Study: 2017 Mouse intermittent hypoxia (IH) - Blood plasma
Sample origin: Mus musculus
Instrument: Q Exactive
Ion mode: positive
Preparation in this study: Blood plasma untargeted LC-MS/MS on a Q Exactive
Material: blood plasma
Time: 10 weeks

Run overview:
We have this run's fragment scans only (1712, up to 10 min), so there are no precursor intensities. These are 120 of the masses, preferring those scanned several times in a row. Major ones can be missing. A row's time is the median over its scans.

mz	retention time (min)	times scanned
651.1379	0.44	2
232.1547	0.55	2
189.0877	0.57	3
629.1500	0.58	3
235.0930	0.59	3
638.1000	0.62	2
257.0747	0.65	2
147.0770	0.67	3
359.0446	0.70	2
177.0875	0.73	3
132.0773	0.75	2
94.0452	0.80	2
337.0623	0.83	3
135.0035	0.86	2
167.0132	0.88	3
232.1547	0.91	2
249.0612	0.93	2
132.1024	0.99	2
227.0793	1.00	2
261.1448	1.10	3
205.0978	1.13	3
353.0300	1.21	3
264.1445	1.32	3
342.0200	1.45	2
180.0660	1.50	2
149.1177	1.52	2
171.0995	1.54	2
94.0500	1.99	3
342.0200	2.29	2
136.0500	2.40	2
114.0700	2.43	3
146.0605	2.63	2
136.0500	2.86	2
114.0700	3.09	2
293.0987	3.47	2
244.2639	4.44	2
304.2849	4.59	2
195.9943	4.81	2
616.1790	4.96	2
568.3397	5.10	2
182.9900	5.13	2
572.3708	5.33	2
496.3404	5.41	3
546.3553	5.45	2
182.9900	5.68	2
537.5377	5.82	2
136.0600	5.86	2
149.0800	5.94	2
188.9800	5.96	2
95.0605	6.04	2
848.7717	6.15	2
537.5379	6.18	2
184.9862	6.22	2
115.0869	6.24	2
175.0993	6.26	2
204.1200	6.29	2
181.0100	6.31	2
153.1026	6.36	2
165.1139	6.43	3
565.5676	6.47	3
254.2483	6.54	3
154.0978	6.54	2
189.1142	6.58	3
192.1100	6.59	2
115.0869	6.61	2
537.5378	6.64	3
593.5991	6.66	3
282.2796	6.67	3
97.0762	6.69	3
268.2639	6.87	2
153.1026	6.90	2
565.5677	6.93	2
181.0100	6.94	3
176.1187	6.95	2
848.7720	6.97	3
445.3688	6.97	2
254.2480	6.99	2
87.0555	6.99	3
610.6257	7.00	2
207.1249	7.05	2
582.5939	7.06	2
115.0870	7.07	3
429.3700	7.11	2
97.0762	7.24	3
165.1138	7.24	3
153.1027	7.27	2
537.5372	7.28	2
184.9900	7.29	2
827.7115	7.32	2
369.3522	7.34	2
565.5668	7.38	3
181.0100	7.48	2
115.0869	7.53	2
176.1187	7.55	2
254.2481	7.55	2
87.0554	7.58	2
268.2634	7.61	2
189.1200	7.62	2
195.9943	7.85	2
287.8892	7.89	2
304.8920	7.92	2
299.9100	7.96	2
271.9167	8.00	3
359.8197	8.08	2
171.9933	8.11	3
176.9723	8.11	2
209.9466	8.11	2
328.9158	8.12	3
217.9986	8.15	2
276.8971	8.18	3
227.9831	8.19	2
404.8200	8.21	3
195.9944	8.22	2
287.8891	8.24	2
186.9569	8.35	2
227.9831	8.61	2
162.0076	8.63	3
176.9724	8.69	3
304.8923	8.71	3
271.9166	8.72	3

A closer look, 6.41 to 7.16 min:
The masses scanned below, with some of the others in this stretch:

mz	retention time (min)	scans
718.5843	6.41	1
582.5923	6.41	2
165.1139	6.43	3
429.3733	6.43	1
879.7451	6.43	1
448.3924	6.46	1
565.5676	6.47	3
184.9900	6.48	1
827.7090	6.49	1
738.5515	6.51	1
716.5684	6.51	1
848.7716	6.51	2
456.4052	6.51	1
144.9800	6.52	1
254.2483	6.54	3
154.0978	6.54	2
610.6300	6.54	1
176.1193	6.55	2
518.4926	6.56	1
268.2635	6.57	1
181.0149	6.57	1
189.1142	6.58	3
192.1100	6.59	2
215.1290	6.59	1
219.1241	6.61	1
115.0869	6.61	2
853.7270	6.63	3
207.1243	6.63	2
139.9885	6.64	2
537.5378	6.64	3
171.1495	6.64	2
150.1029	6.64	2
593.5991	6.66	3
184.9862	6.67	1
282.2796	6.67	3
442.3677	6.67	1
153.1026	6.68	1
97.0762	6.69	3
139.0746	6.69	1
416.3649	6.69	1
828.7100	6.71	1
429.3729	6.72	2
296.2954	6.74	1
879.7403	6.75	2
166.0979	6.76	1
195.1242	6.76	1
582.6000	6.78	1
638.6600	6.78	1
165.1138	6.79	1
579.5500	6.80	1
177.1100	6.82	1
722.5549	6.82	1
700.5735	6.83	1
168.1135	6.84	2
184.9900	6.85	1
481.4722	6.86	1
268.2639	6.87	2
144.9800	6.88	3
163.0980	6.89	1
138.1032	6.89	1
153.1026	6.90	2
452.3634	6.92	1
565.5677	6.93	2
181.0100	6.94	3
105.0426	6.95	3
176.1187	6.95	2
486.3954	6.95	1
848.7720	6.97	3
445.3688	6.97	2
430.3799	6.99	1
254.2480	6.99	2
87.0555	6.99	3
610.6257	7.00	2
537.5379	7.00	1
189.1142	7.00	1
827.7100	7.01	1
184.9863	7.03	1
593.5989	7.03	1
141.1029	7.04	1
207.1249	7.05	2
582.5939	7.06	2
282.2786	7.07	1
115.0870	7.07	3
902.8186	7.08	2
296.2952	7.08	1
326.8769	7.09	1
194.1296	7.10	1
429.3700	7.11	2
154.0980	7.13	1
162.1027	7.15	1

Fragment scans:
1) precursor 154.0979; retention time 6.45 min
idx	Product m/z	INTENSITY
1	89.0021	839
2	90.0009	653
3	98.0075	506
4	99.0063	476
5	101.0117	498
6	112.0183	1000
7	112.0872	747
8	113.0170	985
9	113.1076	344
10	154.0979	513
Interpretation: The ion is C7H12N3O+. Much of the strong signal is not assigned to this ion.

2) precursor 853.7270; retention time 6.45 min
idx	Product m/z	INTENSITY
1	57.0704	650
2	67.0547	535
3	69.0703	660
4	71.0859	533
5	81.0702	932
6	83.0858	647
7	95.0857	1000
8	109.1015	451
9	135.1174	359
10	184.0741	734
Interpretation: Low-mass fragments fit 135.1174 C10H15+, 109.1015 C8H13+, 95.0857 C7H11+, 83.0858 C6H11+, 81.0702 C6H9+, 71.0859 C5H11+, 69.0703 C5H9+, 67.0547 C5H7+, 57.0704 C4H9+.

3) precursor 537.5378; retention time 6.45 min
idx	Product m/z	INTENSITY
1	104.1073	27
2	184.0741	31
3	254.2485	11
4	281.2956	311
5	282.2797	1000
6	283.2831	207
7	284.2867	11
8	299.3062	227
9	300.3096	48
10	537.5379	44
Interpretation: Tentatively N-[2-(hexadecanoylamino)ethyl]hexadecanamide, CCCCCCCCCCCCCCCC(=O)NCCNC(=O)CCCCCCCCCCCCCCC or a related isomer (C34H68N2O2, [M+H]+). Class: Fatty Acyls.
Peaks:
  537.5379: C34H69N2O2+ (precursor)
  299.3062: C18H39N2O+
  282.2797: C18H36NO+
  281.2956: C18H37N2+

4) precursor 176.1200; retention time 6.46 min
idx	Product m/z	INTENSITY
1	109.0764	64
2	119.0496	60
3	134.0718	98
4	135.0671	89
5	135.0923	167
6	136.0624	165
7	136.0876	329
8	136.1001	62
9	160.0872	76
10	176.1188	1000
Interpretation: Low-mass fragments fit 160.0872 C9H10N3+, 136.0876 C7H10N3+, 135.0923 C8H11N2+, 134.0718 C7H8N3+, 109.0764 C6H9N2+.

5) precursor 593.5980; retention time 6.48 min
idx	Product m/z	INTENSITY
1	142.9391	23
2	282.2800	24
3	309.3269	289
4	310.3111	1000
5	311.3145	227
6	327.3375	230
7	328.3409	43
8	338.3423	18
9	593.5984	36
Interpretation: [M+H]+ of C38H76N2O2; probably CCCCCCCCCCCCCCCCCC(=O)NCCNC(=O)CCCCCCCCCCCCCCCCC or a near isomer. Class: Fatty Acyls.
Peaks:
  593.5984: C38H77N2O2+ (precursor)
  327.3375: C20H43N2O+
  310.3111: C20H40NO+
  309.3269: C20H41N2+

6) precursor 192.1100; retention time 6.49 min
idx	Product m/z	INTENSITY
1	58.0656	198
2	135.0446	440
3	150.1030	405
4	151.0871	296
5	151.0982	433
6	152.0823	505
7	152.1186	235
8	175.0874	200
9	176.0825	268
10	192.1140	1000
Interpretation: Low-mass fragments fit 152.1186 C8H14N3+, 58.0656 C3H8N+.

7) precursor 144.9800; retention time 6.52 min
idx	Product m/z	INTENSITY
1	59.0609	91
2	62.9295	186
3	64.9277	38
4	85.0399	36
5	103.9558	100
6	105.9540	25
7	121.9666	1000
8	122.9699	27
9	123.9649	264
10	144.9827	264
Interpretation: Reads as inorganic or metal-containing ion. A better scan would help confirm this.

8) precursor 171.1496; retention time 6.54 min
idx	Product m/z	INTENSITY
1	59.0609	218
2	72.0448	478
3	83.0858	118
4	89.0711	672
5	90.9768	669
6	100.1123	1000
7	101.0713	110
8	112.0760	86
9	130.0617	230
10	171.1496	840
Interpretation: Ion C9H19N2O+, likely [M+H]+ of C9H18N2O; structure open.
Peaks:
  171.1496: C9H19N2O+ (precursor)
  112.0760: C6H10NO+ (C3H9N lost)
  101.0713: C4H9N2O+ (C5H10 lost)
  100.1123: C6H14N+ (C3H5NO lost)
  89.0711: C3H9N2O+ (C6H10 lost)
  83.0858: C6H11+ (C3H8N2O lost)
  72.0448: C3H6NO+ (C6H13N lost)
  59.0609: C2H7N2+ (C7H12O lost)

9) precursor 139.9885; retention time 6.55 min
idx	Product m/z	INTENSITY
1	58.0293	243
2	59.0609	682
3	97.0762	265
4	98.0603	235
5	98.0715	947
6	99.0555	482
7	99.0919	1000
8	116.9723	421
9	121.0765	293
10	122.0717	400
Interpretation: Unknown.

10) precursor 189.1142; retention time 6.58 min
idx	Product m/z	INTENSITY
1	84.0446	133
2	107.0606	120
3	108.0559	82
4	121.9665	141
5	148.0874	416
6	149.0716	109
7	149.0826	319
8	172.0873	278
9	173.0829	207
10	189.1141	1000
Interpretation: Best ion formula, uncertain: C10H13N4+. This ion alone may not settle the call.
Peaks:
  189.1141: C10H13N4+ (precursor)
  173.0829: C9H9N4+ (CH4 lost)
  172.0873: C10H10N3+ (NH3 lost)
  149.0826: C7H9N4+ (C3H4 lost)
  148.0874: C8H10N3+ (C2H3N lost)
  108.0559: C5H6N3+ (C5H7N lost)
  107.0606: C6H7N2+ (C4H6N2 lost)

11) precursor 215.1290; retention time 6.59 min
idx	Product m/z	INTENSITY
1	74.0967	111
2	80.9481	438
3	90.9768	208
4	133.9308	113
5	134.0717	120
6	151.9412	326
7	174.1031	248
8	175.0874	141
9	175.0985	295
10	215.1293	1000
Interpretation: Low-mass fragments fit 174.1031 C10H12N3+, 134.0717 C7H8N3+, 74.0967 C4H12N+.

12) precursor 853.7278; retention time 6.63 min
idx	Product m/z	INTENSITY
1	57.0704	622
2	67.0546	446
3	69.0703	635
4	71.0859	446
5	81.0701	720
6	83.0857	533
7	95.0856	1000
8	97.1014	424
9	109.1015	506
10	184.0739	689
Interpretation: Low-mass fragments fit 109.1015 C8H13+, 97.1014 C7H13+, 95.0856 C7H11+, 83.0857 C6H11+, 81.0701 C6H9+, 71.0859 C5H11+, 69.0703 C5H9+, 67.0546 C5H7+, 57.0704 C4H9+.

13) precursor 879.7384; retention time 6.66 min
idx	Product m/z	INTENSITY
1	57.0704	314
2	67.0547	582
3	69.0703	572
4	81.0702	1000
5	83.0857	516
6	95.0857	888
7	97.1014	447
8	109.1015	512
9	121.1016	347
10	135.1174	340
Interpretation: Ion C55H100NaO6+, likely [M+Na]+ of C55H100O6; structure open. Class: Glycerolipids.
Peaks:
  135.1174: C10H15+
  121.1016: C9H13+
  109.1015: C8H13+
  97.1014: C7H13+
  95.0857: C7H11+
  83.0857: C6H11+
  81.0702: C6H9+
  69.0703: C5H9+
  67.0547: C5H7+
  57.0704: C4H9+

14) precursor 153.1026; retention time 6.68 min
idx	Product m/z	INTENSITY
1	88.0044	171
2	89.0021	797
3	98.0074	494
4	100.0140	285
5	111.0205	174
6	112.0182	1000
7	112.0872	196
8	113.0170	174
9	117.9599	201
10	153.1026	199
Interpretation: Low-mass fragments fit 112.0872 C5H10N3+.

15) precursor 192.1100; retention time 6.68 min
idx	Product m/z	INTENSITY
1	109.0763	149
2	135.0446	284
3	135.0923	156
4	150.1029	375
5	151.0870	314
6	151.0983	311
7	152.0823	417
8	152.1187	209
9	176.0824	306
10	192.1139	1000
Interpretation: Low-mass fragments fit 152.1187 C8H14N3+, 109.0763 C6H9N2+.

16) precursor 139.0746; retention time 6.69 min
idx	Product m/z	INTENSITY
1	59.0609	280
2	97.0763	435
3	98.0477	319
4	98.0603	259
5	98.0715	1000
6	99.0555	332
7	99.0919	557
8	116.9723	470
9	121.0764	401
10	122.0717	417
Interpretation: Low-mass fragments fit 122.0717 C6H8N3+, 99.0555 C4H7N2O+, 98.0715 C4H8N3+, 98.0603 C5H8NO+, 97.0763 C5H9N2+, 59.0609 C2H7N2+.

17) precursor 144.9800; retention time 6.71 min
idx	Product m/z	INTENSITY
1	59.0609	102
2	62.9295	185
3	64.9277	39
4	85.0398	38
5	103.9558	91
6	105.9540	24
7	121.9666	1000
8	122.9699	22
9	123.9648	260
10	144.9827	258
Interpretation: Reads as inorganic or metal-containing ion. A better scan would help confirm this.

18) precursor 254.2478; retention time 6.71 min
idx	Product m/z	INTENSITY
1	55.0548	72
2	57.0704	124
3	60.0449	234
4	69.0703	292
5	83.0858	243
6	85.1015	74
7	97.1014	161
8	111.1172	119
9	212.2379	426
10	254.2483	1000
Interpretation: Ion C16H32NO+, likely [M+H]+ of C16H31NO; structure open.
Peaks:
  254.2483: C16H32NO+ (precursor)
  212.2379: C14H30N+ (C2H2O lost)
  111.1172: C8H15+ (C8H17NO lost)
  97.1014: C7H13+ (C9H19NO lost)
  85.1015: C6H13+ (C10H19NO lost)
  83.0858: C6H11+ (C10H21NO lost)
  69.0703: C5H9+ (C11H23NO lost)
  60.0449: C2H6NO+ (C14H26 lost)
  57.0704: C4H9+ (C12H23NO lost)
  55.0548: C4H7+ (C12H25NO lost)

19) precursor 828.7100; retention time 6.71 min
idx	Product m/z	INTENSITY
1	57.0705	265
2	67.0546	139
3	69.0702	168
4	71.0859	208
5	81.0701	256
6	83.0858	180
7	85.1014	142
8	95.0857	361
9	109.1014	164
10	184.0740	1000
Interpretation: Low-mass fragments fit 109.1014 C8H13+, 95.0857 C7H11+, 85.1014 C6H13+, 83.0858 C6H11+, 81.0701 C6H9+, 71.0859 C5H11+, 69.0702 C5H9+, 67.0546 C5H7+, 57.0705 C4H9+.

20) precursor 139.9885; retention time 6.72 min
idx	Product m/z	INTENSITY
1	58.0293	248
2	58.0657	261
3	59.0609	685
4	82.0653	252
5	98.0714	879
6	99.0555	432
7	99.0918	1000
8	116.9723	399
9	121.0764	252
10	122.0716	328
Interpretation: Not annotated.

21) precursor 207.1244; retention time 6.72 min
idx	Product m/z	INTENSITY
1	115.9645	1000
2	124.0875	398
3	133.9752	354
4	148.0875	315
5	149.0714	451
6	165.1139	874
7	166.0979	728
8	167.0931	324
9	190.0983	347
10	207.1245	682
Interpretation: The ion is C10H15N4O+. This ion alone may not settle the call.
Peaks:
  207.1245: C10H15N4O+ (precursor)
  190.0983: C10H12N3O+ (NH3 lost)
  167.0931: C7H11N4O+ (C3H4 lost)
  166.0979: C8H12N3O+ (C2H3N lost)
  165.1139: C8H13N4+ (C2H2O lost)
  149.0714: C8H9N2O+ (C2H6N2 lost)
  148.0875: C8H10N3+ (C2H5NO lost)
  124.0875: C6H10N3+ (C4H5NO lost)

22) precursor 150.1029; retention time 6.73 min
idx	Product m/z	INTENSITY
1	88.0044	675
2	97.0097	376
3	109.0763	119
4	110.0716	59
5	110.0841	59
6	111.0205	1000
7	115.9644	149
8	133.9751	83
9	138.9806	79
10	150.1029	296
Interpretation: The ion is C8H12N3+. This ion alone may not settle the call. Much of the strong signal is not assigned to this ion.

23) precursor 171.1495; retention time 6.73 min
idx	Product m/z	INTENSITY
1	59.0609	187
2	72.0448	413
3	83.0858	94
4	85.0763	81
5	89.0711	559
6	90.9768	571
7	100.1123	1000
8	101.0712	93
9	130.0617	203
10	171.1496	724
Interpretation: Ion C9H19N2O+, likely [M+H]+ of C9H18N2O; structure open.
Peaks:
  171.1496: C9H19N2O+ (precursor)
  101.0712: C4H9N2O+ (C5H10 lost)
  100.1123: C6H14N+ (C3H5NO lost)
  89.0711: C3H9N2O+ (C6H10 lost)
  85.0763: C4H9N2+ (C5H10O lost)
  83.0858: C6H11+ (C3H8N2O lost)
  72.0448: C3H6NO+ (C6H13N lost)
  59.0609: C2H7N2+ (C7H12O lost)

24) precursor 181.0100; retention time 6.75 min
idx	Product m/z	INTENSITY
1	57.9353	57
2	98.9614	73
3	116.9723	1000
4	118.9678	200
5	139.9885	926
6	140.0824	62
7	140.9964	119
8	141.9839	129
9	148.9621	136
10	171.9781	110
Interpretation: Unknown.

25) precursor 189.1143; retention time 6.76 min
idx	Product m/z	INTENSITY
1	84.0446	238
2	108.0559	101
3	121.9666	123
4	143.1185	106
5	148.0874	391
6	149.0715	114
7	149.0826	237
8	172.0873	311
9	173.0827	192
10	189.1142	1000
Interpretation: Best ion formula, uncertain: C10H13N4+. This ion alone may not settle the call.
Peaks:
  189.1142: C10H13N4+ (precursor)
  173.0827: C9H9N4+ (CH4 lost)
  172.0873: C10H10N3+ (NH3 lost)
  149.0826: C7H9N4+ (C3H4 lost)
  148.0874: C8H10N3+ (C2H3N lost)
  108.0559: C5H6N3+ (C5H7N lost)

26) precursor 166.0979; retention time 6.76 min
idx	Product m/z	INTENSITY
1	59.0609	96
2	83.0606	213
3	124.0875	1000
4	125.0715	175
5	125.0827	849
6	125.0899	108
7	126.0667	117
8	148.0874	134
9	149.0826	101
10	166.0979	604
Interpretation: Ion C8H12N3O+, likely [M+H]+ of C8H11N3O; structure open.
Peaks:
  166.0979: C8H12N3O+ (precursor)
  148.0874: C8H10N3+ (H2O lost)
  126.0667: C5H8N3O+ (C3H4 lost)
  125.0715: C6H9N2O+ (C2H3N lost)
  124.0875: C6H10N3+ (C2H2O lost)
  83.0606: C4H7N2+ (C4H5NO lost)
  59.0609: C2H7N2+ (C6H5NO lost)
Ranked candidates for C8H11N3O [M+H]+:
  N-(2,5-dimethylpyrimidin-4-yl)acetamide, CC(=O)Nc1nc(C)ncc1C (in silico), p=9%
  CC(=O)Nc1cnc(C)nc1C (in silico), p=4%
  CC(=O)Nc1nc(C)cnc1C (in silico), p=4%
  not listed, p=83%

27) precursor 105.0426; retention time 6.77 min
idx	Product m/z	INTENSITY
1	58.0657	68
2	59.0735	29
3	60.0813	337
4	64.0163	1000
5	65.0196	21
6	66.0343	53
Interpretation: Low-mass fragments fit 66.0343 C4H4N+.

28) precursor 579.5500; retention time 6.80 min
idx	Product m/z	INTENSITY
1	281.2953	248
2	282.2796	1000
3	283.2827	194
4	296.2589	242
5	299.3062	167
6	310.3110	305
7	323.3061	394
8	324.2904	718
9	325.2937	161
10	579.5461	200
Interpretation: Ion C36H71N2O3+, likely [M+H]+ of C36H70N2O3; structure open.
Peaks:
  579.5461: C36H71N2O3+ (precursor)
  324.2904: C20H38NO2+
  323.3061: C20H39N2O+
  310.3110: C20H40NO+
  299.3062: C18H39N2O+
  296.2589: C18H34NO2+
  282.2796: C18H36NO+
  281.2953: C18H37N2+
Ranked candidates for C36H70N2O3 [M+H]+:
  CCCCCCCCCCCCCCCC(=O)NCCN(C(C)=O)C(=O)CCCCCCCCCCCCCCC (in silico), p=13%
  CCCCCCCCCCCCCCCC(=O)N(CCNC(C)=O)C(=O)CCCCCCCCCCCCCCC (in silico), p=3%
  not listed, p=84%

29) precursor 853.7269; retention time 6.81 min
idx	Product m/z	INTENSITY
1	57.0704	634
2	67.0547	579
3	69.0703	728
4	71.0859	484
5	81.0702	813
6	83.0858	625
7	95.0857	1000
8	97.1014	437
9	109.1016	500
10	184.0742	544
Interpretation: Low-mass fragments fit 109.1016 C8H13+, 97.1014 C7H13+, 95.0857 C7H11+, 83.0858 C6H11+, 81.0702 C6H9+, 71.0859 C5H11+, 69.0703 C5H9+, 67.0547 C5H7+, 57.0704 C4H9+.

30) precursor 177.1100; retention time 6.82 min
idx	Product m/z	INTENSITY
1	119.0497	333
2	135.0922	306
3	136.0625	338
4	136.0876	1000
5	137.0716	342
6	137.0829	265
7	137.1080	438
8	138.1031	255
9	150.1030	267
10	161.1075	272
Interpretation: Low-mass fragments fit 138.1031 C7H12N3+.

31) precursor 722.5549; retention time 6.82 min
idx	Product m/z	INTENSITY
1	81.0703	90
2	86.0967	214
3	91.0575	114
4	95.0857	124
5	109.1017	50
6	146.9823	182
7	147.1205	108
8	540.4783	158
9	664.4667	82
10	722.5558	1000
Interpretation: Tentatively the lipid HexCer 34:1;O2 (C40H77NO8, [M+Na]+). This ion alone may not settle the call.
Peaks:
  722.5558: C40H77NNaO8+ (precursor)
  540.4783: C34H63NNaO2+ (C6H14O6 lost)
  109.1017: C8H13+
  95.0857: C7H11+
  86.0967: C5H12N+
  81.0703: C6H9+

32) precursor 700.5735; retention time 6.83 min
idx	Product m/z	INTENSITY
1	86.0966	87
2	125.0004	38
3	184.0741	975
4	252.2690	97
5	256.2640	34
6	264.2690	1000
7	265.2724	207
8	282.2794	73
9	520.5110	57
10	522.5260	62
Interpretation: Comes out with scan 31, and together they fit one molecule, C40H77NO8, as [M+Na]+ there and [M+H]+ here. Level 3: HexCer 18:1;O2/16:0 | C40H77NO8 | [M+H]+. Double-bond positions are not determined.
Peaks:
  522.5260: C34H68NO2+ (C6H10O6 lost)
  520.5110: C34H66NO2+ (C6H12O6 lost)
  282.2794: C18H36NO+
  264.2690: C18H34N+
  252.2690: C17H34N+

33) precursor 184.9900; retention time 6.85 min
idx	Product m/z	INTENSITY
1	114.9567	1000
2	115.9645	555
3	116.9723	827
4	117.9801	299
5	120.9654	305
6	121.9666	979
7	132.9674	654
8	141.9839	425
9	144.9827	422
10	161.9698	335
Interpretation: Reads as inorganic or metal-containing ion.

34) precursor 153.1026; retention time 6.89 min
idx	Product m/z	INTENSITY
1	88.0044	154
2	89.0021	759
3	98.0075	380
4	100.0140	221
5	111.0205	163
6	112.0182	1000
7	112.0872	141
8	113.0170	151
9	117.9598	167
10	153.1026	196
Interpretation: Low-mass fragments fit 112.0872 C5H10N3+.

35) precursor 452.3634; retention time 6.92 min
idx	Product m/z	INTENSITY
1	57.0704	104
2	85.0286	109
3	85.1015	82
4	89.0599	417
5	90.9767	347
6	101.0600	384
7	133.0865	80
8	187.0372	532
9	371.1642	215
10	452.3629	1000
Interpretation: Low-mass fragments fit 133.0865 C6H13O3+, 101.0600 C5H9O2+, 89.0599 C4H9O2+, 85.1015 C6H13+, 85.0286 C4H5O2+, 57.0704 C4H9+. Commonly read as 133.0865 (polyethylene glycol unit), 89.0599 (polyethylene glycol unit), though other structures fit.

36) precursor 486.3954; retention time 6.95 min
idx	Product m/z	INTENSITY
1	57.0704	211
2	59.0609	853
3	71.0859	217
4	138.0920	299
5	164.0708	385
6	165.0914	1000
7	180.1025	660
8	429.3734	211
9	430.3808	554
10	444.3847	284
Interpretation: Ion C31H52NO3+, likely [M+H]+ of C31H51NO3; structure open.
Peaks:
  444.3847: C29H50NO2+ (C2H2O lost)
  430.3808: C29H50O2+•
  429.3734: C29H49O2+ (C2H3NO lost)
  180.1025: C10H14NO2+
  165.0914: C10H13O2+
  164.0708: C9H10NO2+
  138.0920: C8H12NO+
  71.0859: C5H11+
  57.0704: C4H9+

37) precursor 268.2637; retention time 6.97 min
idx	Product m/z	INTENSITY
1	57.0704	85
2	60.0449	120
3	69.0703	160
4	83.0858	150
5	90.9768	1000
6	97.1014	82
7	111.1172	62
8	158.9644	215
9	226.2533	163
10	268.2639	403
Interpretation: Best ion formula, uncertain: C17H34NO+. Much of the strong signal is not assigned to this ion.

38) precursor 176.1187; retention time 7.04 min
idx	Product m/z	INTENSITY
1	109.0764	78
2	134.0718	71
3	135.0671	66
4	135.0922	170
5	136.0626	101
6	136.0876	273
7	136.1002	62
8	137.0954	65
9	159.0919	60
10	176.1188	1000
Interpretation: Best ion formula, uncertain: C10H14N3+.
Peaks:
  176.1188: C10H14N3+ (precursor)
  159.0919: C10H11N2+ (NH3 lost)
  137.0954: C7H11N3+•
  136.1002: C8H12N2+•
  136.0876: C7H10N3+ (C3H4 lost)
  135.0922: C8H11N2+ (C2H3N lost)
  134.0718: C7H8N3+ (C3H6 lost)
  109.0764: C6H9N2+ (C4H5N lost)

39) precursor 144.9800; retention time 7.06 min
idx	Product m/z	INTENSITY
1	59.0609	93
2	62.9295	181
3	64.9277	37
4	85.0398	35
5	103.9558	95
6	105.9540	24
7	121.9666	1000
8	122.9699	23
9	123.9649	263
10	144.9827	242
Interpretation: Reads as inorganic or metal-containing ion. A better scan would help confirm this.

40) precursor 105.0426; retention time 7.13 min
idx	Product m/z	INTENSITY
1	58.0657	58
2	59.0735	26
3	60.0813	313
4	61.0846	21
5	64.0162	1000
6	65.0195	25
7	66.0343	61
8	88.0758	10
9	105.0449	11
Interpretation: Best ion formula, uncertain: C4H6N2Na+. A better scan would help confirm this.
Peaks:
  66.0343: C4H4N+ (H2NNa lost)
  64.0162: C2H3NNa+ (C2H3N lost)

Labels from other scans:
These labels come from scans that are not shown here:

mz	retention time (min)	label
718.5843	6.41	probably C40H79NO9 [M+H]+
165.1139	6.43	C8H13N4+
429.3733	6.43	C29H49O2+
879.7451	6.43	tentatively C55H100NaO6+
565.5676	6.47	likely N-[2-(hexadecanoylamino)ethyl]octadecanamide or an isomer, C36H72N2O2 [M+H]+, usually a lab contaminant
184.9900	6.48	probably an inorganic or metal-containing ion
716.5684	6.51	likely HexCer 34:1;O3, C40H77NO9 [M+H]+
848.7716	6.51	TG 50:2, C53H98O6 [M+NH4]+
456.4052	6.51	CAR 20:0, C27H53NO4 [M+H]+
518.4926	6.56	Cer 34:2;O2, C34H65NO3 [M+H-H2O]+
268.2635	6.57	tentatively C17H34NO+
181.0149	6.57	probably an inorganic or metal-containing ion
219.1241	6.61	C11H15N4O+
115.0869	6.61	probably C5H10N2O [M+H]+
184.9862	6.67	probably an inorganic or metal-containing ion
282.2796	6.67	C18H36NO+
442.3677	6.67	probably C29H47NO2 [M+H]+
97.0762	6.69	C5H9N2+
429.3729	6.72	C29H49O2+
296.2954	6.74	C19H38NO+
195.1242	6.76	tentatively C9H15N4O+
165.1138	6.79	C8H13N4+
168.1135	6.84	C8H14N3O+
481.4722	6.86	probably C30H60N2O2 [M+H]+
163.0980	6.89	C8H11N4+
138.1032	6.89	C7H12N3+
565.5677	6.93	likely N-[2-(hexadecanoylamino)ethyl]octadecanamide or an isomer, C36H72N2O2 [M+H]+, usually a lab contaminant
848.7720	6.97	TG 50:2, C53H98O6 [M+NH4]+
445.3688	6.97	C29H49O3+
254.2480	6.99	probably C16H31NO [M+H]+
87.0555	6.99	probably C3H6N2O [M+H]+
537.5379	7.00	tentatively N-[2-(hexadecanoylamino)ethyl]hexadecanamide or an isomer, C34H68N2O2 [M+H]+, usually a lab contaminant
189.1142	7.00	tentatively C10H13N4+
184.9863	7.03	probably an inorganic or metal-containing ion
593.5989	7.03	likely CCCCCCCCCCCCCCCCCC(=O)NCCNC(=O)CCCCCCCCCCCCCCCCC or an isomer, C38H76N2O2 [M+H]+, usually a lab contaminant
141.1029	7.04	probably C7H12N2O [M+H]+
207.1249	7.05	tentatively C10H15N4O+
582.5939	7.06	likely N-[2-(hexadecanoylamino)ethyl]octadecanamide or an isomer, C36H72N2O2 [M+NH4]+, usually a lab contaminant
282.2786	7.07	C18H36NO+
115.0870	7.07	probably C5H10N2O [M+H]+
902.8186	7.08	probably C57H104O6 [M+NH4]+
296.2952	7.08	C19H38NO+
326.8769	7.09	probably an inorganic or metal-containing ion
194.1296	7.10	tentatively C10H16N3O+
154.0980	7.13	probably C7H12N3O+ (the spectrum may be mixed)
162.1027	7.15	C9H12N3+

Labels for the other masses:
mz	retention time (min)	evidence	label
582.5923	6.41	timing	probably [M+NH4]+ of the molecule that gives 565.5676 (likely N-[2-(hexadecanoylamino)ethyl]octadecanamide or an isomer), usually a lab contaminant
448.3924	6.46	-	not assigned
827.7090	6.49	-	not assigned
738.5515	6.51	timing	probably [M+Na]+ of the molecule that gives 716.5684 (likely HexCer 34:1;O3)
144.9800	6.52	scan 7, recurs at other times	probably an inorganic or metal-containing ion (perhaps background, or a peak's tail)
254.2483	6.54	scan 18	probably C16H31NO [M+H]+
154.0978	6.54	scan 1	probably C7H12N3O+ (the spectrum may be mixed)
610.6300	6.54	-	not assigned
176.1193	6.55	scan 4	not assigned
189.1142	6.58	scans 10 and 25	tentatively C10H13N4+
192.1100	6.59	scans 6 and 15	not assigned
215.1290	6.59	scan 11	not assigned
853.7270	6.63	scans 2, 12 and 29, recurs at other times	not assigned (perhaps background, or a peak's tail)
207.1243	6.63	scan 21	probably C10H15N4O+
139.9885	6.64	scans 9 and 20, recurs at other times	not assigned (perhaps background, or a peak's tail)
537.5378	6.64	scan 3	tentatively N-[2-(hexadecanoylamino)ethyl]hexadecanamide or an isomer, C34H68N2O2 [M+H]+, usually a lab contaminant
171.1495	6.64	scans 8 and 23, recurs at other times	probably C9H18N2O [M+H]+ (perhaps background, or a peak's tail)
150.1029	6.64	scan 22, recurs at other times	probably C8H12N3+ (the spectrum may be mixed) (perhaps background, or a peak's tail)
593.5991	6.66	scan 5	likely CCCCCCCCCCCCCCCCCC(=O)NCCNC(=O)CCCCCCCCCCCCCCCCC or an isomer, C38H76N2O2 [M+H]+, usually a lab contaminant
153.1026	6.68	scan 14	not assigned
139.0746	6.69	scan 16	not assigned
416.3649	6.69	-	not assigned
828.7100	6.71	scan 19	not assigned
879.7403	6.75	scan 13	probably C55H100O6 [M+Na]+
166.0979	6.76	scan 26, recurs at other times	probably C8H11N3O [M+H]+ (perhaps background, or a peak's tail)
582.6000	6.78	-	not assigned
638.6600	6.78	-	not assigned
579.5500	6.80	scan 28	probably C36H70N2O3 [M+H]+
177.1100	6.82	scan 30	not assigned
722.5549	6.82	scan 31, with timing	probably [M+Na]+ of the molecule that gives 700.5735 (HexCer 18:1;O2/16:0)
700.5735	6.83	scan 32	HexCer 18:1;O2/16:0, C40H77NO8 [M+H]+
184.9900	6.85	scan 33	probably an inorganic or metal-containing ion
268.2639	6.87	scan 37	tentatively C17H34NO+ (the spectrum may be mixed)
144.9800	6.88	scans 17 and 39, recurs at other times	probably an inorganic or metal-containing ion (perhaps background, or a peak's tail)
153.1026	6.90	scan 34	not assigned
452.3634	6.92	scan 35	not assigned
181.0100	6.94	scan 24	not assigned
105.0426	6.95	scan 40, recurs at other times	tentatively C4H6N2Na+ (perhaps background, or a peak's tail)
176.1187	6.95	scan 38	tentatively C10H14N3+
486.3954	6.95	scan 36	probably C31H51NO3 [M+H]+
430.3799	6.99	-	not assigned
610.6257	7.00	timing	probably [M+NH4]+ of the molecule that gives 593.5989 (C38H76N2O2), usually a lab contaminant
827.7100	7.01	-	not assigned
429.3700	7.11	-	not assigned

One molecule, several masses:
- At 6.47 min, 2 masses probably come from one molecule, likely N-[2-(hexadecanoylamino)ethyl]octadecanamide or an isomer (C36H72N2O2), usually a lab contaminant: 565.5676 [M+H]+ and 582.5923 [M+NH4]+.
- At 6.51 min, 2 masses probably come from one molecule, likely HexCer 34:1;O3 (C40H77NO9): 716.5684 [M+H]+ and 738.5515 [M+Na]+.
- At 6.83 min, 2 masses probably come from one molecule, HexCer 18:1;O2/16:0 (C40H77NO8): 700.5735 [M+H]+ and 722.5549 [M+Na]+.
- At 7.03 min, 2 masses probably come from one molecule, likely CCCCCCCCCCCCCCCCCC(=O)NCCNC(=O)CCCCCCCCCCCCCCCCC or an isomer (C38H76N2O2), usually a lab contaminant: 593.5989 [M+H]+ and 610.6257 [M+NH4]+.